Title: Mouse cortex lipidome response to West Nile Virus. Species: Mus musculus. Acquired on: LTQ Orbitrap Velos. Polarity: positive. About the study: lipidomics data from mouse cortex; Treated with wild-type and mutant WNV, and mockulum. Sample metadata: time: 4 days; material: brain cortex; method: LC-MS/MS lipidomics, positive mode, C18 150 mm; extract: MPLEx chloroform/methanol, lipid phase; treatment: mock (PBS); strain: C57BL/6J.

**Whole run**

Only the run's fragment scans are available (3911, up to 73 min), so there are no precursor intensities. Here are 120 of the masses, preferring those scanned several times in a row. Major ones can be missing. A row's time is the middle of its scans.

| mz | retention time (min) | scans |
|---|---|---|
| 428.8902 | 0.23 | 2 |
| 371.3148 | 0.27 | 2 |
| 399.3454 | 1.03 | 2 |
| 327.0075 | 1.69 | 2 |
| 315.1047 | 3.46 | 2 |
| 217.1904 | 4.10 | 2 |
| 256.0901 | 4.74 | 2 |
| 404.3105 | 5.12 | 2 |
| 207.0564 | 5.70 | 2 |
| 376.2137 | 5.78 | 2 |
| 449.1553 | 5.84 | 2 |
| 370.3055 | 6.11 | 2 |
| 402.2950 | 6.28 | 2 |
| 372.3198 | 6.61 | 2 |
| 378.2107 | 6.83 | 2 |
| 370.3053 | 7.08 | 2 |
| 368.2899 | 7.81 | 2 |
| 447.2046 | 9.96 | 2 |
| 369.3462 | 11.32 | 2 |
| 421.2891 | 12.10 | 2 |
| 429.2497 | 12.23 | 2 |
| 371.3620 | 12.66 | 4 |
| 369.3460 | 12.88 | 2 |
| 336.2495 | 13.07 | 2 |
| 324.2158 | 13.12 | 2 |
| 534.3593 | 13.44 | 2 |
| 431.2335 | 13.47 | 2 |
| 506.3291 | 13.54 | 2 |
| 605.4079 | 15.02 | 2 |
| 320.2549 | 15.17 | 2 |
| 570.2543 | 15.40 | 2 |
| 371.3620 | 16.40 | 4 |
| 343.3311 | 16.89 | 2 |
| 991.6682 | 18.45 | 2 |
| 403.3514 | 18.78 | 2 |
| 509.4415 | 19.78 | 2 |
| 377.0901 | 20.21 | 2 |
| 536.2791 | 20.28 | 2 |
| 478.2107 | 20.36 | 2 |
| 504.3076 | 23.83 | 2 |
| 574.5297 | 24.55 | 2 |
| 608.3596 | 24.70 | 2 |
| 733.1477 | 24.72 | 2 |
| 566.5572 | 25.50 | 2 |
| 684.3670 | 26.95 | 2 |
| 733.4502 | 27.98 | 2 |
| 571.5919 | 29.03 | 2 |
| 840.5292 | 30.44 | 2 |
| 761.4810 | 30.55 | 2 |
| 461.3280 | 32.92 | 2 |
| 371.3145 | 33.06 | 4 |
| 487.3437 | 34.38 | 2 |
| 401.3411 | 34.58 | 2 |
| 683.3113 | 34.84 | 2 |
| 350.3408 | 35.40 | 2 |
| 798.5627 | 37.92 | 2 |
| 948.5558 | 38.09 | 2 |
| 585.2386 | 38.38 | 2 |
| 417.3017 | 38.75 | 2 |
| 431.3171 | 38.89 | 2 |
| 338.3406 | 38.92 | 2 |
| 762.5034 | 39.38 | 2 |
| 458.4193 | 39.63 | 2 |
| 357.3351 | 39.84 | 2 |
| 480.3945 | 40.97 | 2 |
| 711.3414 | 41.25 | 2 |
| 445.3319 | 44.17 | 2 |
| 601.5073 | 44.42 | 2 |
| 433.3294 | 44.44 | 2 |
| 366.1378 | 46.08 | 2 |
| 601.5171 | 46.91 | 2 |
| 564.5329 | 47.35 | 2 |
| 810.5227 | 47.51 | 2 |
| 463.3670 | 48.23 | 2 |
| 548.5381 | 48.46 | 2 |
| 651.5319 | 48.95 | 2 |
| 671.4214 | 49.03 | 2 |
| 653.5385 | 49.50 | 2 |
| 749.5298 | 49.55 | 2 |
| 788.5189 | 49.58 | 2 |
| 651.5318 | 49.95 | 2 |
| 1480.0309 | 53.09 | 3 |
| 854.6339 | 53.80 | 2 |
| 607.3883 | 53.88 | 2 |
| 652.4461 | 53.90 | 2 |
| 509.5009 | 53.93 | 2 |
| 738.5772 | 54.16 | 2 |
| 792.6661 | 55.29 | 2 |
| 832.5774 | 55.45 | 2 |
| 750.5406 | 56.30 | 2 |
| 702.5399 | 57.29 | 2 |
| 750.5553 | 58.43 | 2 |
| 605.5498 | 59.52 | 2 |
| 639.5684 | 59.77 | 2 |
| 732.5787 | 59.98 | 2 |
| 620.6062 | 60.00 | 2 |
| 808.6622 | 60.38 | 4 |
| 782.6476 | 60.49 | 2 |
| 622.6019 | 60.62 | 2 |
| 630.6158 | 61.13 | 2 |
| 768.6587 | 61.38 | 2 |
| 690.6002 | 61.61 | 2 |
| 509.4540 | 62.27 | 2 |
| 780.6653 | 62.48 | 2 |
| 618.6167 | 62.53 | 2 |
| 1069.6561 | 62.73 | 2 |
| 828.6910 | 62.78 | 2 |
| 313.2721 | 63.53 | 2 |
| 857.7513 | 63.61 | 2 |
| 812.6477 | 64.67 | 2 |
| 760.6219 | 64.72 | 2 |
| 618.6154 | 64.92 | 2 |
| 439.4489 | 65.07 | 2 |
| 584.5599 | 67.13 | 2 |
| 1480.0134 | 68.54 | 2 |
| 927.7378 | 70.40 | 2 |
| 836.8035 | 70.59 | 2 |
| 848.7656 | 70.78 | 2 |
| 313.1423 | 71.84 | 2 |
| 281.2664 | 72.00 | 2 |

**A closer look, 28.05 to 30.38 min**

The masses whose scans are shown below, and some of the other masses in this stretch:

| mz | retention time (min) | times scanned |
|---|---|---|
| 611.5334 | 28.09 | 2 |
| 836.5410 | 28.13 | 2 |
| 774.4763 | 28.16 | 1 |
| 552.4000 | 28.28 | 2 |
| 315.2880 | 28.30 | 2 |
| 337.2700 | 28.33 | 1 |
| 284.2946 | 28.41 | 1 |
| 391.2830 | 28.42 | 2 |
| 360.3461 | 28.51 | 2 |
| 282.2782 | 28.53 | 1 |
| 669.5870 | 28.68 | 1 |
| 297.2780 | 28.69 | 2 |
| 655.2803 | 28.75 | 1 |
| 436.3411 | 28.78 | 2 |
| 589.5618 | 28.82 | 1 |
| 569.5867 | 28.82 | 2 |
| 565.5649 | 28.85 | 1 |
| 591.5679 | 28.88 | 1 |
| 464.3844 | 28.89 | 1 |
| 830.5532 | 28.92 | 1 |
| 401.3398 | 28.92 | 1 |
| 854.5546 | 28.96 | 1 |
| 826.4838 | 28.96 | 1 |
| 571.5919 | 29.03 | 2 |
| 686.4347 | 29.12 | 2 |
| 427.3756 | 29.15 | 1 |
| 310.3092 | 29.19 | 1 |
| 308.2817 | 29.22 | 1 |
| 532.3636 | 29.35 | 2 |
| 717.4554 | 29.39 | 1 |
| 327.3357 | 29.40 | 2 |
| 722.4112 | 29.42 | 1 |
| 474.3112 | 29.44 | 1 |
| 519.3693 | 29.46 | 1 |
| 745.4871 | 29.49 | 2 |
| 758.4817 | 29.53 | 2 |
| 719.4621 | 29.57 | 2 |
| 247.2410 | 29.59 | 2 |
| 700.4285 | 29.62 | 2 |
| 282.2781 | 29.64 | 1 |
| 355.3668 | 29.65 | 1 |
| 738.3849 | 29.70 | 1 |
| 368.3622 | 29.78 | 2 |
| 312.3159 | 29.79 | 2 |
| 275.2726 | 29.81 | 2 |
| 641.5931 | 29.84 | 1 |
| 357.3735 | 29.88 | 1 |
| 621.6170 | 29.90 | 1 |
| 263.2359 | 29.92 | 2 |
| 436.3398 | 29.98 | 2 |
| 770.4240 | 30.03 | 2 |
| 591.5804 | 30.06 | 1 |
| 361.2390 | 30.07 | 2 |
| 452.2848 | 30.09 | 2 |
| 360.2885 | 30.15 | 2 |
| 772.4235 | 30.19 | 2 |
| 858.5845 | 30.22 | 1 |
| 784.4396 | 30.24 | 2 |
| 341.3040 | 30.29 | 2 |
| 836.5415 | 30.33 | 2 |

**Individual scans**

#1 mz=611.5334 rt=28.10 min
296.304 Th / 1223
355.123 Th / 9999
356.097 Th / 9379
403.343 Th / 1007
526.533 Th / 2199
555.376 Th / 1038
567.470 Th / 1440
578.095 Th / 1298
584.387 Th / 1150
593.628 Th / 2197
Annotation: Reads as siloxane background ion. This scan alone may not settle the call.

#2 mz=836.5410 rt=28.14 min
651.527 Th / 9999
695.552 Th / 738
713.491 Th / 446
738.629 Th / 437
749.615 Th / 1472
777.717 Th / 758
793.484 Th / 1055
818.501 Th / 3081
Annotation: Probably PS 40:6, C46H78NO10P, as [M+H]+.
Annotated peaks:
  m/z 793.484 C43H72NO10P+•
  m/z 713.491 C43H70O6P+
  m/z 695.552 C45H76O3P+

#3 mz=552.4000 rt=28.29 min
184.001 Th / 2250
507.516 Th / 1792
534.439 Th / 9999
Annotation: The ion is C28H59NO7P+. This scan alone may not settle the call. Much of the strong signal is not assigned to this ion.

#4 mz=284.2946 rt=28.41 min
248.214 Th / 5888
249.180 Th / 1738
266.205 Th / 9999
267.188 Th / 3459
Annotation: Tentative composition C18H38NO+. Much of the strong signal is not assigned to this ion.

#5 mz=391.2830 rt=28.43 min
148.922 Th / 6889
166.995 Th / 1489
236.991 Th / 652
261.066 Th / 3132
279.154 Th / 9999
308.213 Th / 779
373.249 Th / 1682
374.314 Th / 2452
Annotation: Tentative composition C24H39O4+. Much of the strong signal is not assigned to this ion.

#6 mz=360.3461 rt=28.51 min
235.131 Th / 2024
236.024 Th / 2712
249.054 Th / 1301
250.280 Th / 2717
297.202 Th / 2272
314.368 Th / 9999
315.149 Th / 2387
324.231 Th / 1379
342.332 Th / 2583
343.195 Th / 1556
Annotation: Tentative composition C21H46NO3+. Much of the strong signal is not assigned to this ion.

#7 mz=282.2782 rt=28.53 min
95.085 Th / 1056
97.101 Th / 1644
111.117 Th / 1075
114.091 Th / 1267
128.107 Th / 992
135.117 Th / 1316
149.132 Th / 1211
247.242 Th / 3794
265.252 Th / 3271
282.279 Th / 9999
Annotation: Tentatively the lipid FA 18:1 amide (C18H35NO, [M+H]+).
Annotated peaks:
  m/z 282.279 precursor
  m/z 265.252 C18H33O+ (NH3 lost)
  m/z 247.242 C18H31+ (H2O + NH3 lost)
  m/z 149.132 C11H17+
  m/z 135.117 C10H15+
  m/z 128.107 C7H14NO+
  m/z 114.091 C6H12NO+
  m/z 111.117 C8H15+
  m/z 97.101 C7H13+
  m/z 95.085 C7H11+

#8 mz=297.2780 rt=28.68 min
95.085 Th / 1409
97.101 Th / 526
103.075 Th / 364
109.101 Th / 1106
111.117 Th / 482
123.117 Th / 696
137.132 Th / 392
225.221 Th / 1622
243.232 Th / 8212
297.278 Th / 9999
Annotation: Tentative composition C19H37O2+.
Possible structures for C19H36O2 [M+H]+ (probability):
  cyclobutyl pentadecanoate, CCCCCCCCCCCCCCC(=O)OC1CCC1 0.27
  something else 0.73
Annotated peaks:
  m/z 297.278 precursor
  m/z 243.232 C15H31O2+ (C4H6 lost)
  m/z 225.221 C15H29O+ (C4H8O lost)
  m/z 137.132 C10H17+
  m/z 123.117 C9H15+
  m/z 111.117 C8H15+
  m/z 109.101 C8H13+
  m/z 103.075 C5H11O2+
  m/z 97.101 C7H13+
  m/z 95.085 C7H11+

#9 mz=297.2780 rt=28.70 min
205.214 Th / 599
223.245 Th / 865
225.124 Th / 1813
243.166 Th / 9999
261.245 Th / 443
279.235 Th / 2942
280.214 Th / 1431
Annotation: Tentative composition C19H37O2+. This scan alone may not settle the call. Much of the strong signal is not assigned to this ion.

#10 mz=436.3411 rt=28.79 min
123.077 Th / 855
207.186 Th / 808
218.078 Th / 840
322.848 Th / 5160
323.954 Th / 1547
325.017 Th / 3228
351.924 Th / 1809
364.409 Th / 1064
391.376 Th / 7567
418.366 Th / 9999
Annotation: Tentative composition C26H46NO4+. Much of the strong signal is not assigned to this ion.

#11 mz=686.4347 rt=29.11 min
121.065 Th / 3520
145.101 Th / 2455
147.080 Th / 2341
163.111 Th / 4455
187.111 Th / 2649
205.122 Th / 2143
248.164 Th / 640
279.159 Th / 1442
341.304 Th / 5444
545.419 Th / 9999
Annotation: Losses from the precursor: C2H8NO4P to 545.419. Small ions: 145.101 C11H13+. Tentative formulas, best first: C36H65NO9P+ 0.30.

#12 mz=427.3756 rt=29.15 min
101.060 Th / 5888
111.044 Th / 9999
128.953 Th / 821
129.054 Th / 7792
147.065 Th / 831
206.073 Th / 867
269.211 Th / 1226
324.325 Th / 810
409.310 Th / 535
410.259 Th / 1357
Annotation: Ion C26H51O4+, likely [M+H]+ of C26H50O4; structure open.
Possible structures for C26H50O4 [M+H]+ (probability):
  bis(8-methylnonyl) hexanedioate, CC(C)CCCCCCCOC(=O)CCCCC(=O)OCCCCCCCC(C)C 0.21
  didecyl hexanedioate, CCCCCCCCCCOC(=O)CCCCC(=O)OCCCCCCCCCC 0.08
  bis(5-methyl-2-propan-2-ylhexyl) hexanedioate, CC(C)CCC(COC(=O)CCCCC(=O)OCC(CCC(C)C)C(C)C)C(C)C 0.03
  something else 0.68
Annotated peaks:
  m/z 269.211 C16H29O3+
  m/z 147.065 C6H11O4+
  m/z 129.054 C6H9O3+
  m/z 111.044 C6H7O2+
  m/z 101.060 C5H9O2+

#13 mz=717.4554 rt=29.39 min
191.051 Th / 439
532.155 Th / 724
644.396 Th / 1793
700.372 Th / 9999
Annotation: Tentative composition C42H61N4O6+. This ion alone may not settle the call. Much of the strong signal is not assigned to this ion.

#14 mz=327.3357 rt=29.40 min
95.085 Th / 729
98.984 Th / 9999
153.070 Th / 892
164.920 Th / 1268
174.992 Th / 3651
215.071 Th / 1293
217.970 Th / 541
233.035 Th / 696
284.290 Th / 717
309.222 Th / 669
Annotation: Small ions: 95.085 C7H11+.

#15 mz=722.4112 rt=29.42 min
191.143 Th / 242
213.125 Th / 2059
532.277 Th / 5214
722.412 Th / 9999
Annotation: Tentatively Antioxidant TH-1790, Cc1cc(C(C)(C)C)c(O)c(C)c1Cn1c(=O)n(Cc2c(C)cc(C(C)(C)C)c(O)c2C)c(=O)n(Cc2c(C)cc(C(C)(C)C)c(O)c2C)c1=O (C42H57N3O6, [M+Na]+).
Possible structures for C42H57N3O6 [M+Na]+ (probability):
  Antioxidant TH-1790, Cc1cc(C(C)(C)C)c(O)c(C)c1Cn1c(=O)n(Cc2c(C)cc(C(C)(C)C)c(O)c2C)c(=O)n(Cc2c(C)cc(C(C)(C)C)c(O)c2C)c1=O 0.57
  CCc1cc(Cn2c(=O)n(Cc3cc(CC)c(O)c(C(C)(C)C)c3)c(=O)n(Cc3cc(CC)c(O)c(C(C)(C)C)c3)c2=O)cc(C(C)(C)C)c1O 0.04
  CC(C)c1cc(Cn2c(=O)n(Cc3cc(C(C)C)c(O)c(C(C)C)c3)c(=O)n(Cc3cc(C(C)C)c(O)c(C(C)C)c3)c2=O)cc(C(C)C)c1O 0.04
  something else 0.35
Annotated peaks:
  m/z 722.412 precursor
  m/z 213.125 C13H18NaO+
  m/z 191.143 C13H19O+

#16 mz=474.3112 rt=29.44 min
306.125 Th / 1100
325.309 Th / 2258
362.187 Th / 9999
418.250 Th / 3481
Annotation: Losses from the precursor: C4H8 to 418.250. Tentative formulas, best first: C28H45NO3P+ 0.19.

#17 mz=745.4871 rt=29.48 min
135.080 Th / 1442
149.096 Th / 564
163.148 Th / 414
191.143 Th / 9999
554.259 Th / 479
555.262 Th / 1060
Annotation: Tentative formulas, best first: C43H69O10+ 0.27.

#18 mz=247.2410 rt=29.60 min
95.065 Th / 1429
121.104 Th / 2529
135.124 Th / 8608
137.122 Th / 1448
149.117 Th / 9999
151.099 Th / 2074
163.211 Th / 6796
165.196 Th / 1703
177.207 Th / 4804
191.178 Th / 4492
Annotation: The ion is C18H31+. This scan alone may not settle the call. Much of the strong signal is not assigned to this ion.

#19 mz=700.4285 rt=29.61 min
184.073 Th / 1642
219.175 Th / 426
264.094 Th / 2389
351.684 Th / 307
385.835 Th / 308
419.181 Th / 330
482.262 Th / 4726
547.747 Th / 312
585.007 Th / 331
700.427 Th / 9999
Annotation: Tentative formulas, best first: C35H68KNO8P+ 0.13.

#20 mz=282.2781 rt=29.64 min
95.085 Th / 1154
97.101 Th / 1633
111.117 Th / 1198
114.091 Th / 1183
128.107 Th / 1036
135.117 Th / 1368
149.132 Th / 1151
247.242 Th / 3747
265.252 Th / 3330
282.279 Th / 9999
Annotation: Tentatively the lipid FA 18:1 amide (C18H35NO, [M+H]+).
Annotated peaks:
  m/z 282.279 precursor
  m/z 265.252 C18H33O+ (NH3 lost)
  m/z 247.242 C18H31+ (H2O + NH3 lost)
  m/z 149.132 C11H17+
  m/z 135.117 C10H15+
  m/z 128.107 C7H14NO+
  m/z 114.091 C6H12NO+
  m/z 111.117 C8H15+
  m/z 97.101 C7H13+
  m/z 95.085 C7H11+

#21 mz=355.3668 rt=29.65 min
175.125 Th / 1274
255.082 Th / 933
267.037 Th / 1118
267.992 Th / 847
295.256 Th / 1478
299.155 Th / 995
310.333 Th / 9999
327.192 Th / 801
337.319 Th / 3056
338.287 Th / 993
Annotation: Tentative composition C22H47N2O+.

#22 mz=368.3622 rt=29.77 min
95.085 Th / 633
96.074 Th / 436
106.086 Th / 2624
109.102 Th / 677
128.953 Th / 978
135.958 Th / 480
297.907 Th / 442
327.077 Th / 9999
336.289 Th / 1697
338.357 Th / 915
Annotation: Small ions: 109.102 C8H13+, 106.086 C4H12NO2+, 95.085 C7H11+.

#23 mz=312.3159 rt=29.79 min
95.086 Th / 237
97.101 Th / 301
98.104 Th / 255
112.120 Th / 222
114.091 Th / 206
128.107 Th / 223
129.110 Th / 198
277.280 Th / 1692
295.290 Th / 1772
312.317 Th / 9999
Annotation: Losses from the precursor: NH3 to 295.290, H2O + NH3 to 277.280. Small ions: 97.101 C7H13+, 95.086 C7H11+.

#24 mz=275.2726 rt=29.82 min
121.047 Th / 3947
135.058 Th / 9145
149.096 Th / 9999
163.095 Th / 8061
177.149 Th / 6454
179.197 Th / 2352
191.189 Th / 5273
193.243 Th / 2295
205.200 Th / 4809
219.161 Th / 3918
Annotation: The ion is C20H35+. This scan alone may not settle the call. Much of the strong signal is not assigned to this ion.

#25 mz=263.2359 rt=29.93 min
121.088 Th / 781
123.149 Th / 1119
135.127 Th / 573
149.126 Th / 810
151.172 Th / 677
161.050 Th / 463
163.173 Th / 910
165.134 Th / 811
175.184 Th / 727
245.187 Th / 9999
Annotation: The ion is C18H31O+. This scan alone may not settle the call. Much of the strong signal is not assigned to this ion.

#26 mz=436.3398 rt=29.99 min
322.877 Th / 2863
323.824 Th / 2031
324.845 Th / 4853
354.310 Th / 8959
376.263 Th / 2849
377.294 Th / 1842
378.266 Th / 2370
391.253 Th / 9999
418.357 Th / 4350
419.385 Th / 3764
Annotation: Tentative composition C26H46NO4+. Much of the strong signal is not assigned to this ion.

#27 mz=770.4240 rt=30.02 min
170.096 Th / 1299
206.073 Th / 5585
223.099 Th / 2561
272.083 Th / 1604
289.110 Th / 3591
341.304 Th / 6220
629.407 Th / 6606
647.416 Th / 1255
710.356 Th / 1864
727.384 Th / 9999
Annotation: Losses from the precursor: C2H8NO4P to 629.407. Small ions: 170.096 C12H12N+.

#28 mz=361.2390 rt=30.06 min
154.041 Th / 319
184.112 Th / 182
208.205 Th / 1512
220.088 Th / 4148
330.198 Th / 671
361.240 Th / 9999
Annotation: Losses from the precursor: CH5N to 330.198. Tentative formulas, best first: C22H34ClN2+ 0.29.

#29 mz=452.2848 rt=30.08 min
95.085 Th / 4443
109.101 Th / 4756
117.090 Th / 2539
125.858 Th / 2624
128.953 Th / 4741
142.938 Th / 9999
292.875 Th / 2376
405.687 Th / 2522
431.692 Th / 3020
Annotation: Small ions: 109.101 C8H13+, 95.085 C7H11+.

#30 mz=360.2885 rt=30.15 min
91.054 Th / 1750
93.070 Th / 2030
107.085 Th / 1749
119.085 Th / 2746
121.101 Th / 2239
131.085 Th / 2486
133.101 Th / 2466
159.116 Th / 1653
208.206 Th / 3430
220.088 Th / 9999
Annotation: The ion is C23H38NO2+.
Annotated peaks:
  m/z 208.206 C14H26N+
  m/z 159.116 C12H15+
  m/z 133.101 C10H13+
  m/z 131.085 C10H11+
  m/z 121.101 C9H13+
  m/z 119.085 C9H11+
  m/z 107.085 C8H11+
  m/z 93.070 C7H9+
  m/z 91.054 C7H7+

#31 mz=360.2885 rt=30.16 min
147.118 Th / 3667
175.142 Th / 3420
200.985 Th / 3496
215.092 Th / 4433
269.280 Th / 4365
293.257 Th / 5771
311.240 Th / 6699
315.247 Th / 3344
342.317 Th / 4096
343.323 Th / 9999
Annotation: The ion is C23H38NO2+. This scan alone may not settle the call. Much of the strong signal is not assigned to this ion.

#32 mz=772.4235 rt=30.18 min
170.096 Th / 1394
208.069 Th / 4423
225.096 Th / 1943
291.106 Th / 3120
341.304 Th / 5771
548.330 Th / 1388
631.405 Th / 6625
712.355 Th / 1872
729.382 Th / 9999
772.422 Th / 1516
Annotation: Losses from the precursor: C2H8NO4P to 631.405. Small ions: 170.096 C12H12N+.

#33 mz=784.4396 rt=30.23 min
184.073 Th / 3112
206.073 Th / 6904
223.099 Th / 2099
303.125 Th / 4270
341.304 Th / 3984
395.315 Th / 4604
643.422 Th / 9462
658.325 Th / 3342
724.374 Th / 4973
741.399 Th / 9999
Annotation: Losses from the precursor: C2H8NO4P to 643.422.

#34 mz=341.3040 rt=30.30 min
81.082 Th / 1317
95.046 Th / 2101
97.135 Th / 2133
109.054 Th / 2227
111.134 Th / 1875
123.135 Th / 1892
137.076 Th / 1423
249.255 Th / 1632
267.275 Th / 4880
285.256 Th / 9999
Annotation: The ion is C21H41O3+. This scan alone may not settle the call.

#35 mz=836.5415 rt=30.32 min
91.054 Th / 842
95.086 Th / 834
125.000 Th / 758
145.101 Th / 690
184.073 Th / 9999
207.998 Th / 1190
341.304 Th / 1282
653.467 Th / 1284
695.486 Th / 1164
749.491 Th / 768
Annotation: Probably PS 40:6, C46H78NO10P, as [M+H]+.
Annotated peaks:
  m/z 653.467 C41H66O4P+
  m/z 341.304 C21H41O3+
  m/z 184.073 C5H15NO4P+
  m/z 145.101 C11H13+
  m/z 125.000 C2H6O4P+
  m/z 95.086 C7H11+
  m/z 91.054 C7H7+

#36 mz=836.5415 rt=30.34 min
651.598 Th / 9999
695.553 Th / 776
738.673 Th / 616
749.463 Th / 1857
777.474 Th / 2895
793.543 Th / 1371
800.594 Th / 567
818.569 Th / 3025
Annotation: The ion is C46H79NO10P+. This scan alone may not settle the call.

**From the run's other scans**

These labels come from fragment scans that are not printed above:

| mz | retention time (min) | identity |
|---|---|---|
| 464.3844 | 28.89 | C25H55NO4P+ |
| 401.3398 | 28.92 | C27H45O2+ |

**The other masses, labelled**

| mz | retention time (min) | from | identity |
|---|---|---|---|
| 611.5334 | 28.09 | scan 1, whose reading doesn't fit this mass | unassigned |
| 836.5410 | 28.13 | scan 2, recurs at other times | likely PS 40:6, C46H78NO10P [M+H]+ (perhaps background, or a peak's tail) |
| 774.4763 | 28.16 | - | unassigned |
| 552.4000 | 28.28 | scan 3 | probably C28H59NO7P+ (the spectrum may be mixed) |
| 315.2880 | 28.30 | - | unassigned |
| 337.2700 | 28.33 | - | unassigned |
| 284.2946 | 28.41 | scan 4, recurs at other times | tentatively C18H38NO+ (the spectrum may be mixed) (perhaps background, or a peak's tail) |
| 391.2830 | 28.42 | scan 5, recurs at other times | tentatively C24H39O4+ (the spectrum may be mixed) (perhaps background, or a peak's tail) |
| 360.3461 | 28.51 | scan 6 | tentatively C21H46NO3+ (the spectrum may be mixed) |
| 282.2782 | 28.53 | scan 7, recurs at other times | tentatively FA 18:1 amide, C18H35NO [M+H]+, usually a lab contaminant (perhaps background, or a peak's tail) |
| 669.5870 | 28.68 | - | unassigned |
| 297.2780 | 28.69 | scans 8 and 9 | tentatively C19H37O2+ |
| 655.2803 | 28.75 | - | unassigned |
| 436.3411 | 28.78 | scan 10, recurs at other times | tentatively C26H46NO4+ (the spectrum may be mixed) (perhaps background, or a peak's tail) |
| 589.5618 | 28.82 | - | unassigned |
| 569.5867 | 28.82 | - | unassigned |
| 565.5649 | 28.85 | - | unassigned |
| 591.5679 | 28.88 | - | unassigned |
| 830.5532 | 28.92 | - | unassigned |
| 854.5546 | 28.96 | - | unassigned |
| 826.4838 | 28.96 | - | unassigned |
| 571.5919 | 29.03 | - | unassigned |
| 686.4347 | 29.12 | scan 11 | unassigned |
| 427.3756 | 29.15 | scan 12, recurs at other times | probably C26H50O4 [M+H]+ (perhaps background, or a peak's tail) |
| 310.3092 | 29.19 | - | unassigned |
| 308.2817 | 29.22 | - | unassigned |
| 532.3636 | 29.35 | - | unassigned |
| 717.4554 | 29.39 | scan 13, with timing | probably [M+NH4]+ of the molecule that gives 722.4112 (tentatively Antioxidant TH-1790), usually a lab contaminant |
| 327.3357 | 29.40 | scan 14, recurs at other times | unassigned (perhaps background, or a peak's tail) |
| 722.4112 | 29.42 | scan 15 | tentatively Antioxidant TH-1790, C42H57N3O6 [M+Na]+, usually a lab contaminant |
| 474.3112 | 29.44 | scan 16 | unassigned |
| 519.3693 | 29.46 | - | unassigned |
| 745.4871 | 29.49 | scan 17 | unassigned |
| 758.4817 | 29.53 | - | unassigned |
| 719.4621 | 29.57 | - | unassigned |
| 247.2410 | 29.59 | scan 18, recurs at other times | probably C18H31+ (the spectrum may be mixed) (perhaps background, or a peak's tail) |
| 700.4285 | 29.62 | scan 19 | unassigned |
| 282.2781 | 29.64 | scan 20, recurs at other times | tentatively FA 18:1 amide, C18H35NO [M+H]+, usually a lab contaminant (perhaps background, or a peak's tail) |
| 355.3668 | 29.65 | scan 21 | tentatively C22H47N2O+ |
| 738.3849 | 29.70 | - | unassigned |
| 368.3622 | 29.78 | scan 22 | unassigned |
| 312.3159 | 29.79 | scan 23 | unassigned |
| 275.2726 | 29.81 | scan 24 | probably C20H35+ (the spectrum may be mixed) |
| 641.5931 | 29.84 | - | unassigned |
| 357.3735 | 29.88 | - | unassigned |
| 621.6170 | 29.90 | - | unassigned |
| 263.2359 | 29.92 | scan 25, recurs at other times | probably C18H31O+ (the spectrum may be mixed) (perhaps background, or a peak's tail) |
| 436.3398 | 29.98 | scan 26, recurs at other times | tentatively C26H46NO4+ (the spectrum may be mixed) (perhaps background, or a peak's tail) |
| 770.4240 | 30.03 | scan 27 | unassigned |
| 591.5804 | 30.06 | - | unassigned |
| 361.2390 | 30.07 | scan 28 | unassigned |
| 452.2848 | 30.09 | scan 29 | unassigned |
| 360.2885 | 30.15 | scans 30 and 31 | C23H38NO2+ |
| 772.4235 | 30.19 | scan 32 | unassigned |
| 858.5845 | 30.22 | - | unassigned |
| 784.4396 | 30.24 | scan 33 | unassigned |
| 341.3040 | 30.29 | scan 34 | probably C21H41O3+ |
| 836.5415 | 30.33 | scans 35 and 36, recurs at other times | likely PS 40:6, C46H78NO10P [M+H]+ (perhaps background, or a peak's tail) |

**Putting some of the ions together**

- At 29.42 min, 2 masses probably come from one molecule, tentatively Antioxidant TH-1790 (C42H57N3O6), usually a lab contaminant: 722.4112 [M+Na]+ and 717.4554 [M+NH4]+.